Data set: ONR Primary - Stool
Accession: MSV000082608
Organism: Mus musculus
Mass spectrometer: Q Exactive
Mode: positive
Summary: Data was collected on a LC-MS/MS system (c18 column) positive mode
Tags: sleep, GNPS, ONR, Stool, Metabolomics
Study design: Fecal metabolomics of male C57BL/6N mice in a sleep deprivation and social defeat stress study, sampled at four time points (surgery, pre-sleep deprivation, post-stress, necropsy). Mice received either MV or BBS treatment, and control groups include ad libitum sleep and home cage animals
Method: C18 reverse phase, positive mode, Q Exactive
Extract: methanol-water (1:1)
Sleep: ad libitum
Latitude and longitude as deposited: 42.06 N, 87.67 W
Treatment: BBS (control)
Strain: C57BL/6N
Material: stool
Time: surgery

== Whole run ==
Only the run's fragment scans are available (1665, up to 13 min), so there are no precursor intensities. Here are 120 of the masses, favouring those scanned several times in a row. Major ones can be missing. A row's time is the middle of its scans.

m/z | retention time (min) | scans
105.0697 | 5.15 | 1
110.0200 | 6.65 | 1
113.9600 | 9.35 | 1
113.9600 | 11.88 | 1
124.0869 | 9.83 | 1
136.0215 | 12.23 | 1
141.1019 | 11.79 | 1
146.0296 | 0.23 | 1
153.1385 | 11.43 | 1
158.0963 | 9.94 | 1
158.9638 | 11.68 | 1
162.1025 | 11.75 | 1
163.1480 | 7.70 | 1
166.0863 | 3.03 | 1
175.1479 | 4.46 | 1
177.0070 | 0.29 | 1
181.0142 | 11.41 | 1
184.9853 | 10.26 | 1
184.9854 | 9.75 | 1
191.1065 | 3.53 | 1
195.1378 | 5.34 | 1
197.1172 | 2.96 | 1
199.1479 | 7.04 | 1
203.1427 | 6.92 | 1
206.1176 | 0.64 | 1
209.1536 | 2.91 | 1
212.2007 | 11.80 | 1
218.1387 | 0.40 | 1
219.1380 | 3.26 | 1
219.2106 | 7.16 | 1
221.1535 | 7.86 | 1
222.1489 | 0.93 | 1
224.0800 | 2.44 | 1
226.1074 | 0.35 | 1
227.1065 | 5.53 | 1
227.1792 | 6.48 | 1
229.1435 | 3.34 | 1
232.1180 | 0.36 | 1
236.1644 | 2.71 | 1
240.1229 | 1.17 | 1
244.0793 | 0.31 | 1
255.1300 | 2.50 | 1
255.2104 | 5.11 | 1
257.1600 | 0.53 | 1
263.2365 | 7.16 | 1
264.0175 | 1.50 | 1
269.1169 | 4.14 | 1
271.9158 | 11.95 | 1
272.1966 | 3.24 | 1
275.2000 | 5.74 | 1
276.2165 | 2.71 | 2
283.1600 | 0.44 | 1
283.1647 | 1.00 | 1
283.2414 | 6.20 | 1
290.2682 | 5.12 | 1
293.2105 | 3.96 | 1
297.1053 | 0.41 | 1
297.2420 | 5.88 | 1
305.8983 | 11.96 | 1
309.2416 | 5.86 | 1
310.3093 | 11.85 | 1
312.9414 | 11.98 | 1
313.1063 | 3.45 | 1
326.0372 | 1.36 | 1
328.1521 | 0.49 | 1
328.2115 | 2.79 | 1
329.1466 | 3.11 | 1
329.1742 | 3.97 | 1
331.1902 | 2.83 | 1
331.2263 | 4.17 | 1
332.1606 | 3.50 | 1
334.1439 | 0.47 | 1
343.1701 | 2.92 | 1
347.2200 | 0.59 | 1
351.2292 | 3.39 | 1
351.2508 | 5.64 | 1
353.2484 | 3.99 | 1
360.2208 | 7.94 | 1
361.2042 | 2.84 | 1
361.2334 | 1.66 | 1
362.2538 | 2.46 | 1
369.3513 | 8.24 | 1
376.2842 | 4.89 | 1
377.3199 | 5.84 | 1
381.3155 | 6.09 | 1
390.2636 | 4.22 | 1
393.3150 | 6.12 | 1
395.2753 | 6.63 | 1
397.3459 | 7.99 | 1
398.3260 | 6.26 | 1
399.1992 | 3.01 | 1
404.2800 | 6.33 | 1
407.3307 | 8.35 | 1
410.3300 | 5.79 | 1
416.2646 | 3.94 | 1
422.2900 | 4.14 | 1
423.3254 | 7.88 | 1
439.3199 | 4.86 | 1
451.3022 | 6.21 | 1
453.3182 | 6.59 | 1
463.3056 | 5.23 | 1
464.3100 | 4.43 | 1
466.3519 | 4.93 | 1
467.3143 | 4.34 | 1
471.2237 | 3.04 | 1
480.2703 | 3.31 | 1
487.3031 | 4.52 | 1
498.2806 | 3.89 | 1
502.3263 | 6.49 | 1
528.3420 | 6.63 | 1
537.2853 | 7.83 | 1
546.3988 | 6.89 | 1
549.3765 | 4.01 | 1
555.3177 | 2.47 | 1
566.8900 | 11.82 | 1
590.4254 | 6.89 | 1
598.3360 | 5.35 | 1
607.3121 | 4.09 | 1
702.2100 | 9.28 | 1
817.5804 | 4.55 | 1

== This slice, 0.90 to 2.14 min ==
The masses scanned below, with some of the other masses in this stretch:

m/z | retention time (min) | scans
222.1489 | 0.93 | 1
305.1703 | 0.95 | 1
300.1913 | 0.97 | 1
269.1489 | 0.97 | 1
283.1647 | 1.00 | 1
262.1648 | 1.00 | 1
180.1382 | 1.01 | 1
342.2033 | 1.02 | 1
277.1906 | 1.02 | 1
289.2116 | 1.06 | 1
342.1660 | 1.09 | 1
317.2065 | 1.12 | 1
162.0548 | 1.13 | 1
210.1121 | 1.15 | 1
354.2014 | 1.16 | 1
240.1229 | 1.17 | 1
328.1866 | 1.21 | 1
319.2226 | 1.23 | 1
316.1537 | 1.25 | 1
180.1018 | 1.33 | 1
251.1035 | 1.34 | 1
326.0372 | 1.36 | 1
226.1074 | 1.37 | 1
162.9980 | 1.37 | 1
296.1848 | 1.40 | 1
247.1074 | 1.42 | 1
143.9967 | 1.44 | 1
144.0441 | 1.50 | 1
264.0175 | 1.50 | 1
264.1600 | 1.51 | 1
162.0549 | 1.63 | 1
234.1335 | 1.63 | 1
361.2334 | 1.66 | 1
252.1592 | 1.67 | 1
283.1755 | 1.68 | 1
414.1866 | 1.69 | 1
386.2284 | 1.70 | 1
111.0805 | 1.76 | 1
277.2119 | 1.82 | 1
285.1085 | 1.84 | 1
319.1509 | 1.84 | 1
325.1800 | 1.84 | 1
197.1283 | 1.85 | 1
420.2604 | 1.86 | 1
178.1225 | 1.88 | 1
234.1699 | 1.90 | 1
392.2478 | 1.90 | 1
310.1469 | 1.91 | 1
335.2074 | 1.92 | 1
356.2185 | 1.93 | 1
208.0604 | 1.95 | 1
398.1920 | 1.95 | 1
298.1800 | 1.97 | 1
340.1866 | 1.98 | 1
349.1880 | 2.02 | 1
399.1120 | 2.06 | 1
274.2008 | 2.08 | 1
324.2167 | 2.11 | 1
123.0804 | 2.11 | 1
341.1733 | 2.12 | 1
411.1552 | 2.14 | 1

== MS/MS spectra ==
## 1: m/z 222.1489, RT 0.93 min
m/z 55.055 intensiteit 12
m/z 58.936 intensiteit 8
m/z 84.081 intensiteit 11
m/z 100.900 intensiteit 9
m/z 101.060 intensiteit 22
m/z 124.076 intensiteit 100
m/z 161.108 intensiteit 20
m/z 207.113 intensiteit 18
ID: Best ion formula, uncertain: C13H20NO2+.
Peak formulas, by exact mass:
  124.076 C7H10NO+ loss of C6H10O
  101.060 C5H9O2+
  84.081 C5H10N+
  55.055 C4H7+

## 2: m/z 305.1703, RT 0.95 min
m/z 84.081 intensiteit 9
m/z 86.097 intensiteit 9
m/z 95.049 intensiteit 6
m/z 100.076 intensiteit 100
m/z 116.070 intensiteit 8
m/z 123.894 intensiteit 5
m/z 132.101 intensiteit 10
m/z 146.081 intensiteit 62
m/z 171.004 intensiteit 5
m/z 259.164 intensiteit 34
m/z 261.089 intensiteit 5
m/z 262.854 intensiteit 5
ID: C13H25N2O6+; most likely C13H24N2O6 as [M+H]+. No structure assigned.
Peak formulas, by exact mass:
  259.164 C12H23N2O4+ loss of CH2O2
  146.081 C6H12NO3+
  132.101 C6H14NO2+
  116.070 C5H10NO2+
  100.076 C5H10NO+
  95.049 C6H7O+
  86.097 C5H12N+
  84.081 C5H10N+
Chance of each structure for C13H24N2O6 [M+H]+:
  CCC(C)C(NC(=O)C(NC(C)C(=O)O)C(C)O)C(=O)O (in silico) (5%)
  CCC(C)C(NC(=O)C(C)NC(C(=O)O)C(C)O)C(=O)O (in silico) (5%)
  none of these (90%)

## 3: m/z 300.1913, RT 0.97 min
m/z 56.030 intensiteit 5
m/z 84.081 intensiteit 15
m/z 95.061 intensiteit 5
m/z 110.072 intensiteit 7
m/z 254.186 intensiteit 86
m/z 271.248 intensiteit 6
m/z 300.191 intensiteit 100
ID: Best ion formula, uncertain: C14H26N3O4+.
Peak formulas, by exact mass:
  300.191 C14H26N3O4+ precursor
  254.186 C13H24N3O2+ loss of CH2O2
  110.072 C5H8N3+
  95.061 C5H7N2+
  84.081 C5H10N+

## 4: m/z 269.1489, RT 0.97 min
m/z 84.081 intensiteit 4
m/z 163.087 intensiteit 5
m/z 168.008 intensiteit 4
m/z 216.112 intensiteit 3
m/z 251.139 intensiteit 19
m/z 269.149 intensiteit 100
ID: Best ion formula, uncertain: C13H21N2O4+.
Peak formulas, by exact mass:
  269.149 C13H21N2O4+ precursor
  251.139 C13H19N2O3+ loss of H2O
  163.087 C9H11N2O+
  84.081 C5H10N+
Chance of each structure for C13H20N2O4 [M+H]+:
  CC12CNCC(C)(CN(C(=O)CCC(=O)O)C1)C2=O (28%)
  none of these (72%)

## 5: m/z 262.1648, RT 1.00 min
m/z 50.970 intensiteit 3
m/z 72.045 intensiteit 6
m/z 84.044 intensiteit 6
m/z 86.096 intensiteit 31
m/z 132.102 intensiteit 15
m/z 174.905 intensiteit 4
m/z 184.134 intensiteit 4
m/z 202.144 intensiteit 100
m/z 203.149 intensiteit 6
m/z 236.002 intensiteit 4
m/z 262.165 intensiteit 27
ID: C12H24NO5+; most likely C12H23NO5 as [M+H]+. No structure assigned.
Peak formulas, by exact mass:
  262.165 C12H24NO5+ precursor
  202.144 C10H20NO3+ loss of C2H4O2
  132.102 C6H14NO2+
  86.096 C5H12N+
  84.044 C4H6NO+
  72.045 C3H6NO+

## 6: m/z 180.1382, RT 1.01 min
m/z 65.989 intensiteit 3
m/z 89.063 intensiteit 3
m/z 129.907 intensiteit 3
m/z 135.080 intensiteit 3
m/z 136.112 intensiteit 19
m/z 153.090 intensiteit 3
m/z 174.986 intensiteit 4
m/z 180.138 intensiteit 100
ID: The ion is C11H18NO+.
Peak formulas, by exact mass:
  180.138 C11H18NO+ precursor
  136.112 C9H14N+ loss of C2H4O
  135.080 C9H11O+ loss of C2H7N

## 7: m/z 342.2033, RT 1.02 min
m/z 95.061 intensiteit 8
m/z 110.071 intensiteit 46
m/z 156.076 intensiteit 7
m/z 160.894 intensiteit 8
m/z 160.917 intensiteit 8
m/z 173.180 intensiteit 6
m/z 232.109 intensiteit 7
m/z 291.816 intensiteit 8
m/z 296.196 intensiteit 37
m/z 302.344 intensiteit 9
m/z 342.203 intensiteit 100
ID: C16H28N3O5+; most likely C16H27N3O5 as [M+H]+. No structure assigned. Likely class: Carboxylic acids and derivatives.
Peak formulas, by exact mass:
  342.203 C16H28N3O5+ precursor
  296.196 C15H26N3O3+ loss of CH2O2
  232.109 C14H16O3+•
  156.076 C6H10N3O2+
  110.071 C5H8N3+
  95.061 C5H7N2+
Chance of each structure for C16H27N3O5 [M+H]+:
  O=C(CC(O)CCCCCCCO)NC(Cc1cnc[nH]1)C(=O)O (in silico) (16%)
  none of these (84%)

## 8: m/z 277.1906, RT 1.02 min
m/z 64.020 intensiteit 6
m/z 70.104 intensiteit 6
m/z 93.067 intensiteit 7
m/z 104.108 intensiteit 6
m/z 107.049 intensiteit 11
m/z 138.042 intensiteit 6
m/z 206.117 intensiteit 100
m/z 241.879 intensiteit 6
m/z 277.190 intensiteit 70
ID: Best ion formula, uncertain: C16H25N2O2+.
Peak formulas, by exact mass:
  277.190 C16H25N2O2+ precursor
  206.117 C12H16NO2+ loss of C4H9N
  107.049 C7H7O+
  104.108 C5H14NO+
Chance of each structure for C16H24N2O2 [M+H]+:
  2-(4-methoxyphenyl)-N-(3-pyrrolidin-1-ylpropyl)acetamide, COc1ccc(CC(=O)NCCCN2CCCC2)cc1 (17%)
  none of these (83%)

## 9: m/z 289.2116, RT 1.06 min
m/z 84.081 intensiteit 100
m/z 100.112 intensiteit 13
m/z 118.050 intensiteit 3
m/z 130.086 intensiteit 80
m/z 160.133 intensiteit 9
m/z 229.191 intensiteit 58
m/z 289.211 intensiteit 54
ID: C14H29N2O4+; most likely C14H28N2O4 as [M+H]+. No structure assigned.
Peak formulas, by exact mass:
  289.211 C14H29N2O4+ precursor
  229.191 C12H25N2O2+ loss of C2H4O2
  160.133 C8H18NO2+
  130.086 C6H12NO2+
  100.112 C6H14N+
  84.081 C5H10N+

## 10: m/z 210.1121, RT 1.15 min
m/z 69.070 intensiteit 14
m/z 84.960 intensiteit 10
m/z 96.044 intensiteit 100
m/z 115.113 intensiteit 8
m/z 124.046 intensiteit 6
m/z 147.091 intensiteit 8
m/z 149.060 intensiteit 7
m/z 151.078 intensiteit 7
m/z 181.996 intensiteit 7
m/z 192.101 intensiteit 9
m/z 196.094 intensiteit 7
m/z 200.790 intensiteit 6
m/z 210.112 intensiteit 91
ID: The ion is C11H16NO3+.
Peak formulas, by exact mass:
  210.112 C11H16NO3+ precursor
  192.101 C11H14NO2+ loss of H2O
  149.060 C9H9O2+ loss of C2H7NO
  96.044 C5H6NO+
  69.070 C5H9+
Chance of each structure for C11H15NO3 [M+H]+:
  6-(4-oxo-1-pyridinyl)hexanoic acid, O=C(O)CCCCCn1ccc(=O)cc1 (43%)
  6-pyridin-3-yloxyhexanoic acid, O=C(O)CCCCCOc1cccnc1 (9%)
  none of these (48%)

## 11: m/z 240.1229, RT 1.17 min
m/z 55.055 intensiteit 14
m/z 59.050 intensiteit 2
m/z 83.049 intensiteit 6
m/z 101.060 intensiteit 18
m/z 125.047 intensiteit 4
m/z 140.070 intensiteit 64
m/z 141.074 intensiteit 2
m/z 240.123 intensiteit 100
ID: The ion is C12H18NO4+.
Peak formulas, by exact mass:
  240.123 C12H18NO4+ precursor
  140.070 C7H10NO2+
  101.060 C5H9O2+
  83.049 C5H7O+
  55.055 C4H7+

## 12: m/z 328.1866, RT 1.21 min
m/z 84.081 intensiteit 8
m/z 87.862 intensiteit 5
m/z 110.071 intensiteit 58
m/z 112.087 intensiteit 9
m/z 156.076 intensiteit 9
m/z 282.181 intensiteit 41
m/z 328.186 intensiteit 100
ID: Best ion formula, uncertain: C15H26N3O5+.
Peak formulas, by exact mass:
  328.186 C15H26N3O5+ precursor
  282.181 C14H24N3O3+ loss of CH2O2
  156.076 C6H10N3O2+
  112.087 C5H10N3+
  110.071 C5H8N3+
  84.081 C5H10N+
Chance of each structure for C15H25N3O5 [M+H]+:
  O=C(CCCCCCC(O)CO)NC(Cc1cnc[nH]1)C(=O)O (in silico) (13%)
  O=C(CC(O)CCCCCCO)NC(Cc1cnc[nH]1)C(=O)O (in silico) (3%)
  none of these (84%)

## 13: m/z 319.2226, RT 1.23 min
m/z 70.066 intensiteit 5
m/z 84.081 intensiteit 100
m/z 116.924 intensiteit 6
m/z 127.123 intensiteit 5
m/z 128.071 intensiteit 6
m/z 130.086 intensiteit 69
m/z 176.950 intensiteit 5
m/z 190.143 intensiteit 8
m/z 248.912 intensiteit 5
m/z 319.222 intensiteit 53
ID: C15H31N2O5+; most likely C15H30N2O5 as [M+H]+. No structure assigned. Likely class: Carboxylic acids and derivatives.
Peak formulas, by exact mass:
  319.222 C15H31N2O5+ precursor
  190.143 C9H20NO3+
  130.086 C6H12NO2+
  128.071 C6H10NO2+
  127.123 C7H15N2+
  84.081 C5H10N+
  70.066 C4H8N+
Chance of each structure for C15H30N2O5 [M+H]+:
  Pegvaliase, COCCOCCCCCC(=O)NCCCCC(N)C(=O)O (35%)
  none of these (65%)

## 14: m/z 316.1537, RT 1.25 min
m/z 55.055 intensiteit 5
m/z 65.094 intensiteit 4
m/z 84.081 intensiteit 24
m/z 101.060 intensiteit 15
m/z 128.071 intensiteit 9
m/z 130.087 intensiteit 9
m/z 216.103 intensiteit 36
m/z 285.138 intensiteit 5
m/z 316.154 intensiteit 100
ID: The ion is C18H22NO4+.
Peak formulas, by exact mass:
  316.154 C18H22NO4+ precursor
  216.103 C13H14NO2+
  130.087 C6H12NO2+
  128.071 C6H10NO2+
  101.060 C5H9O2+
  84.081 C5H10N+
  55.055 C4H7+

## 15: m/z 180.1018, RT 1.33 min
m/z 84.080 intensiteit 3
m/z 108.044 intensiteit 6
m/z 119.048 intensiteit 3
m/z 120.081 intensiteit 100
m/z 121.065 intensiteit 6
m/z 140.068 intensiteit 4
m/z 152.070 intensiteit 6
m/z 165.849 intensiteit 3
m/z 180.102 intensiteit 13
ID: C10H14NO2+; most likely C10H13NO2 as [M+H]+. No structure assigned.
Peak formulas, by exact mass:
  180.102 C10H14NO2+ precursor
  152.070 C8H10NO2+ loss of C2H4
  121.065 C8H9O+ loss of C2H5NO
  120.081 C8H10N+ loss of C2H4O2
  108.044 C6H6NO+ loss of C4H8O
Chance of each structure for C10H13NO2 [M+H]+:
  N-[4-(2-hydroxyethyl)phenyl]acetamide, CC(=O)Nc1ccc(CCO)cc1 (6%)
  Methyl l-phenylalaninate, COC(=O)C(N)Cc1ccccc1 (4%)
  none of these (90%)

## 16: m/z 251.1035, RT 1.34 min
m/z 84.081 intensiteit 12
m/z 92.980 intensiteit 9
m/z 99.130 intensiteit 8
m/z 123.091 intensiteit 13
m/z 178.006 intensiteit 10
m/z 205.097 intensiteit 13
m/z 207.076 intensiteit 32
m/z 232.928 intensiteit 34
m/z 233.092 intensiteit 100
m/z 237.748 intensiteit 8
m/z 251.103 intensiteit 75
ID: C12H15N2O4+; most likely C12H14N2O4 as [M+H]+. No structure assigned.
Peak formulas, by exact mass:
  251.103 C12H15N2O4+ precursor
  233.092 C12H13N2O3+ loss of H2O
  207.076 C10H11N2O3+ loss of C2H4O
  205.097 C11H13N2O2+ loss of CH2O2
  123.091 C7H11N2+
  84.081 C5H10N+

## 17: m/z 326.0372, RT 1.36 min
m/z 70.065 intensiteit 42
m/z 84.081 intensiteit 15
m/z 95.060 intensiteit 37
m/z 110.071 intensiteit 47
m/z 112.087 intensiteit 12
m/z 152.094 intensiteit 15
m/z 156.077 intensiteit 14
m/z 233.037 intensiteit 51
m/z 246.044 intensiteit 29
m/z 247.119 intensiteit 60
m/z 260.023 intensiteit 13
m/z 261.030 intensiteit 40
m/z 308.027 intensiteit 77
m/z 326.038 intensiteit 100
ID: [M+H]+ of C11H11N5O3S2, probably Urothion, CSc1c(C(O)CO)sc2nc3nc(N)[nH]c(=O)c3nc12.
Peak formulas, by exact mass:
  326.038 C11H12N5O3S2+ precursor
  308.027 C11H10N5O2S2+ loss of H2O
  260.023 C10H6N5O2S+
  246.044 C10H8N5OS+ loss of CH4O2S
  152.094 C8H12N2O+•
  110.071 C5H8N3+
  95.060 C5H7N2+
  70.065 C4H8N+
Chance of each structure for C11H11N5O3S2 [M+H]+:
  Urothion, CSc1c(C(O)CO)sc2nc3nc(N)[nH]c(=O)c3nc12 (74%)
  none of these (26%)

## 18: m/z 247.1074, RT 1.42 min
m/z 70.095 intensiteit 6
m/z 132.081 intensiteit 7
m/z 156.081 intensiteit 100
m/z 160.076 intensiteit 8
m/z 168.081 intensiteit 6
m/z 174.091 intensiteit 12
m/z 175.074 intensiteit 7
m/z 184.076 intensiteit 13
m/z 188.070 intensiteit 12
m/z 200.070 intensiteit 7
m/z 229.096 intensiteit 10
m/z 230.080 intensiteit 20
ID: C13H15N2O3+; most likely C13H14N2O3 as [M+H]+. No structure assigned.
Peak formulas, by exact mass:
  200.070 C12H10NO2+ loss of CH5NO
  188.070 C11H10NO2+ loss of C2H5NO
  184.076 C12H10NO+ loss of CH5NO2
  174.091 C11H12NO+ loss of C2H3NO2
  168.081 C12H10N+ loss of CH5NO3
  160.076 C10H10NO+ loss of C3H5NO2
  156.081 C11H10N+ loss of C2H5NO3
  132.081 C9H10N+
Chance of each structure for C13H14N2O3 [M+H]+:
  O=C(O)C1Cc2c([nH]c3ccccc23)C(CO)N1 (36%)
  N-Acetyltryptophan, CC(=O)NC(Cc1c[nH]c2ccccc12)C(=O)O (4%)
  none of these (60%)

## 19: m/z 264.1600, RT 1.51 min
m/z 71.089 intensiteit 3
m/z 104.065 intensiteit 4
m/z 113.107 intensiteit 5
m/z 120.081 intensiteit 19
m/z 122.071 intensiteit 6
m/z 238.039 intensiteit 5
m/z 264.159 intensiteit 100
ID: Low-mass fragments fit 120.081 C8H10N+, 113.107 C6H13N2+.

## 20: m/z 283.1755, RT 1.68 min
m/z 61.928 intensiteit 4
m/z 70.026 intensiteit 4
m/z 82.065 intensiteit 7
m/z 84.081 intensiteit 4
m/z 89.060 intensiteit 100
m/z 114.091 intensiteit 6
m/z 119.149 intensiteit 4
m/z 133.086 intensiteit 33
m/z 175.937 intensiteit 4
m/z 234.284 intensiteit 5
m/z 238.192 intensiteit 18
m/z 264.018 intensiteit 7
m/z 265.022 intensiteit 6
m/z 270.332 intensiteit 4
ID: Tentatively Hexaethylene glycol, OCCOCCOCCOCCOCCOCCO or a related isomer (C12H26O7, [M+H]+). A better scan would help confirm this.
Peak formulas, by exact mass:
  133.086 C6H13O3+
  89.060 C4H9O2+
Chance of each structure for C12H26O7 [M+H]+:
  Hexaethylene glycol, OCCOCCOCCOCCOCCOCCO (46%)
  COC(COCCOCCOCCOCCO)OC (3%)
  none of these (51%)

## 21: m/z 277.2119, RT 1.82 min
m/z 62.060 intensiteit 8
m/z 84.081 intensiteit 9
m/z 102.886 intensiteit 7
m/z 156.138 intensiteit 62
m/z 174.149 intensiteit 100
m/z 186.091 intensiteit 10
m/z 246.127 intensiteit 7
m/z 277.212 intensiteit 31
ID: Best ion formula, uncertain: C13H29N2O4+.
Peak formulas, by exact mass:
  277.212 C13H29N2O4+ precursor
  174.149 C9H20NO2+
  156.138 C9H18NO+
  84.081 C5H10N+
  62.060 C2H8NO+

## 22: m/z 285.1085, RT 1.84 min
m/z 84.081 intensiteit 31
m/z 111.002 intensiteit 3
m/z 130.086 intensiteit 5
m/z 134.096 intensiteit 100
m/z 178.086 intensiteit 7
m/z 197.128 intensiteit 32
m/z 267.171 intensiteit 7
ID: Low-mass fragments fit 130.086 C6H12NO2+, 84.081 C5H10N+. Ranked ion formulas (unconfirmed): C12H17N2O6+ 0.23.

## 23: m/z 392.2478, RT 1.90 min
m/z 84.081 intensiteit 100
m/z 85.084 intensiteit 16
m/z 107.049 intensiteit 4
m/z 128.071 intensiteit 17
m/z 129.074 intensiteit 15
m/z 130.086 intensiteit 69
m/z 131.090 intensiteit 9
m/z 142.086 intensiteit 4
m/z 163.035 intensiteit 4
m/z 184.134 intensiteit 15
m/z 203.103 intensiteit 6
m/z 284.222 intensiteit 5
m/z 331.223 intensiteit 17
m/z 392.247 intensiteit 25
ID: Low-mass fragments fit 130.086 C6H12NO2+, 128.071 C6H10NO2+, 84.081 C5H10N+.

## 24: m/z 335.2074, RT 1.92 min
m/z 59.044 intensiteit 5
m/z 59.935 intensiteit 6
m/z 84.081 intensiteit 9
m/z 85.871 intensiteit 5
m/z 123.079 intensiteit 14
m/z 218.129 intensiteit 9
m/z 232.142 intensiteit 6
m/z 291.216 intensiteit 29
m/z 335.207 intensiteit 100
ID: Best ion formula, uncertain: C17H27N4O3+. A better scan would help confirm this.

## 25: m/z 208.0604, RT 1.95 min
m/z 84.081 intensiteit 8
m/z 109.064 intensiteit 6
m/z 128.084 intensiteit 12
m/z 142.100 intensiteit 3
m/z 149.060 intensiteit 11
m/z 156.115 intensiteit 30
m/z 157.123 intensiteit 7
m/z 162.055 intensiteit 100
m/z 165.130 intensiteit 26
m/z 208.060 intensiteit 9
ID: C10H10NO4+; most likely C10H9NO4 as [M+H]+. No structure assigned.
Peak formulas, by exact mass:
  208.060 C10H10NO4+ precursor
  162.055 C9H8NO2+ loss of CH2O2
  149.060 C9H9O2+ loss of CHNO2
Chance of each structure for C10H9NO4 [M+H]+:
  2-(6-hydroxy-2-oxo-1,3-dihydroindol-3-yl)acetic acid, O=C(O)CC1C(=O)Nc2cc(O)ccc21 (5%)
  2-(5,6-dihydroxy-1H-indol-3-yl)acetic acid, O=C(O)Cc1c[nH]c2cc(O)c(O)cc12 (4%)
  JS-1, O=C(O)C1Cc2cc(O)c(O)cc2C=N1 (3%)
  none of these (88%)

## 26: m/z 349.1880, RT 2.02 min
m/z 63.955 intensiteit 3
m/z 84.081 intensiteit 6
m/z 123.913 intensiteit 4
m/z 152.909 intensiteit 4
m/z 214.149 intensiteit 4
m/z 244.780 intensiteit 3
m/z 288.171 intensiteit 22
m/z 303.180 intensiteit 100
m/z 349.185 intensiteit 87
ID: Low-mass fragments fit 84.081 C5H10N+. Ranked ion formulas (unconfirmed): C20H24F3N2+ 0.17.

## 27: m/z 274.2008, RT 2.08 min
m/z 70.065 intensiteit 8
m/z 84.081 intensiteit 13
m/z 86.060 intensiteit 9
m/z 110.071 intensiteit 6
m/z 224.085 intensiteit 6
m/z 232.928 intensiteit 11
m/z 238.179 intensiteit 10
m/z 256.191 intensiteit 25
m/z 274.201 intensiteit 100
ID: The ion is C14H28NO4+. This ion alone may not settle the call.
Peak formulas, by exact mass:
  274.201 C14H28NO4+ precursor
  256.191 C14H26NO3+ loss of H2O
  238.179 C14H24NO2+ loss of 2 H2O
  86.060 C4H8NO+
  84.081 C5H10N+
  70.065 C4H8N+

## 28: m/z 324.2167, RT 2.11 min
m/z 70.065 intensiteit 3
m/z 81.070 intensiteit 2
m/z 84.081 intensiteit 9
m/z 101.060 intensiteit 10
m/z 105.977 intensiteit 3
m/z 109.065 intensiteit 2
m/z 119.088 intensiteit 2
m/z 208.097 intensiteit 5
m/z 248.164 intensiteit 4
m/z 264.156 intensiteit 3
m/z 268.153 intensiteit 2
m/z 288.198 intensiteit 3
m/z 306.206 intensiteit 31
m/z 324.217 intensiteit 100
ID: The ion is C18H30NO4+.
Peak formulas, by exact mass:
  324.217 C18H30NO4+ precursor
  306.206 C18H28NO3+ loss of H2O
  248.164 C15H22NO2+ loss of C3H8O2
  208.097 C11H14NO3+
  109.065 C7H9O+
  101.060 C5H9O2+
  84.081 C5H10N+
  81.070 C6H9+
  70.065 C4H8N+

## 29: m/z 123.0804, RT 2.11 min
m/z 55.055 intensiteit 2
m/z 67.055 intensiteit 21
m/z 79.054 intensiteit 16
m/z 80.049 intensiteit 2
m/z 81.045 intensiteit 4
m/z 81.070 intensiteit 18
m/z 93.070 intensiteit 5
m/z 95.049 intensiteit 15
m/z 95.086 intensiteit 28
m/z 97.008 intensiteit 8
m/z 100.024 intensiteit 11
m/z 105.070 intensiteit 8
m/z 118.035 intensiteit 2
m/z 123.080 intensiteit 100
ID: The ion is C8H11O+.
Peak formulas, by exact mass:
  123.080 C8H11O+ precursor
  105.070 C8H9+ loss of H2O
  95.086 C7H11+ loss of CO
  95.049 C6H7O+ loss of C2H4
  93.070 C7H9+ loss of CH2O
  81.070 C6H9+ loss of C2H2O
  79.054 C6H7+ loss of C2H4O
  67.055 C5H7+ loss of C3H4O
  55.055 C4H7+ loss of C4H4O

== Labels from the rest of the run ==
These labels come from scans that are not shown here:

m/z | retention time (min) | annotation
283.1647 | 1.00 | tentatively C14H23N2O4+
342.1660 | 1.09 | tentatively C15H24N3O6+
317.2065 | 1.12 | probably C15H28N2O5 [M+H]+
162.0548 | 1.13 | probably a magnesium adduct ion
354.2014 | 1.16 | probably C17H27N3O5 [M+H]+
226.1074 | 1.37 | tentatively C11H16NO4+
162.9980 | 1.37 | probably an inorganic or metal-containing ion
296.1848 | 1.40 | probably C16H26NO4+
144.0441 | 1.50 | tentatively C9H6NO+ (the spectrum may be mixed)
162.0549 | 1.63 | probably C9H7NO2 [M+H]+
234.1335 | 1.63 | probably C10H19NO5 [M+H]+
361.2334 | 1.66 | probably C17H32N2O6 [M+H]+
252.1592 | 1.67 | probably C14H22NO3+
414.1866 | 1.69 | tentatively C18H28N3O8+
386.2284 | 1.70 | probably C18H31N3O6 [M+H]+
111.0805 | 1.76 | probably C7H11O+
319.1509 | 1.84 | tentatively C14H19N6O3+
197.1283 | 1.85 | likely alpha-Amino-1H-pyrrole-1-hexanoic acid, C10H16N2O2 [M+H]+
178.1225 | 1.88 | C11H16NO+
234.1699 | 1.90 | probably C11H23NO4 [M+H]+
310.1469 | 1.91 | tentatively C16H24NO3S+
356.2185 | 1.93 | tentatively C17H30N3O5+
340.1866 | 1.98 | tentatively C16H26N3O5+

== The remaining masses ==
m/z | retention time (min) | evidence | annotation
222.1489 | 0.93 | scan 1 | tentatively C13H20NO2+
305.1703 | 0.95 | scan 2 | probably C13H24N2O6 [M+H]+
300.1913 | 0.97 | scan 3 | tentatively C14H26N3O4+
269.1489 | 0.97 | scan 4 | tentatively C13H21N2O4+
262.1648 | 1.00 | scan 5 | probably C12H23NO5 [M+H]+
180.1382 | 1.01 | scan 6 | C11H18NO+
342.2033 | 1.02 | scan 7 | probably C16H27N3O5 [M+H]+
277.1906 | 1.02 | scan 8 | tentatively C16H25N2O2+
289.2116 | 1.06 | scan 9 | probably C14H28N2O4 [M+H]+
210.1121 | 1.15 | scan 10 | C11H16NO3+
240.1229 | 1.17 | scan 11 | C12H18NO4+
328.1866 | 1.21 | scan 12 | tentatively C15H26N3O5+
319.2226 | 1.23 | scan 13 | probably C15H30N2O5 [M+H]+
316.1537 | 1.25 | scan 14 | C18H22NO4+
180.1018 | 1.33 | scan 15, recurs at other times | probably C10H13NO2 [M+H]+ (perhaps background, or a peak's tail)
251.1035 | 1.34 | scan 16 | probably C12H14N2O4 [M+H]+
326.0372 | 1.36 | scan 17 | likely Urothion, C11H11N5O3S2 [M+H]+
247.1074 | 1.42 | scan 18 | probably C13H14N2O3 [M+H]+
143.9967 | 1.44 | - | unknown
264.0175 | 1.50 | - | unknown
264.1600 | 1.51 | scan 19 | unknown
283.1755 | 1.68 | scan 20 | tentatively Hexaethylene glycol or an isomer, C12H26O7 [M+H]+, usually a lab contaminant
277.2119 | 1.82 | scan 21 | tentatively C13H29N2O4+
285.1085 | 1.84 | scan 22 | unknown
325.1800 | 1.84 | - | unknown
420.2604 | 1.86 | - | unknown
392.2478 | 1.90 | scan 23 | unknown
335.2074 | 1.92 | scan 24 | tentatively C17H27N4O3+
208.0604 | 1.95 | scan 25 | probably C10H9NO4 [M+H]+
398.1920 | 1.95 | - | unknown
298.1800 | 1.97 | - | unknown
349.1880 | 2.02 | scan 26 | unknown
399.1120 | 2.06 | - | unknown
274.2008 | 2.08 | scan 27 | probably C14H28NO4+
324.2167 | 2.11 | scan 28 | C18H30NO4+
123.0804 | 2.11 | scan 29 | C8H11O+
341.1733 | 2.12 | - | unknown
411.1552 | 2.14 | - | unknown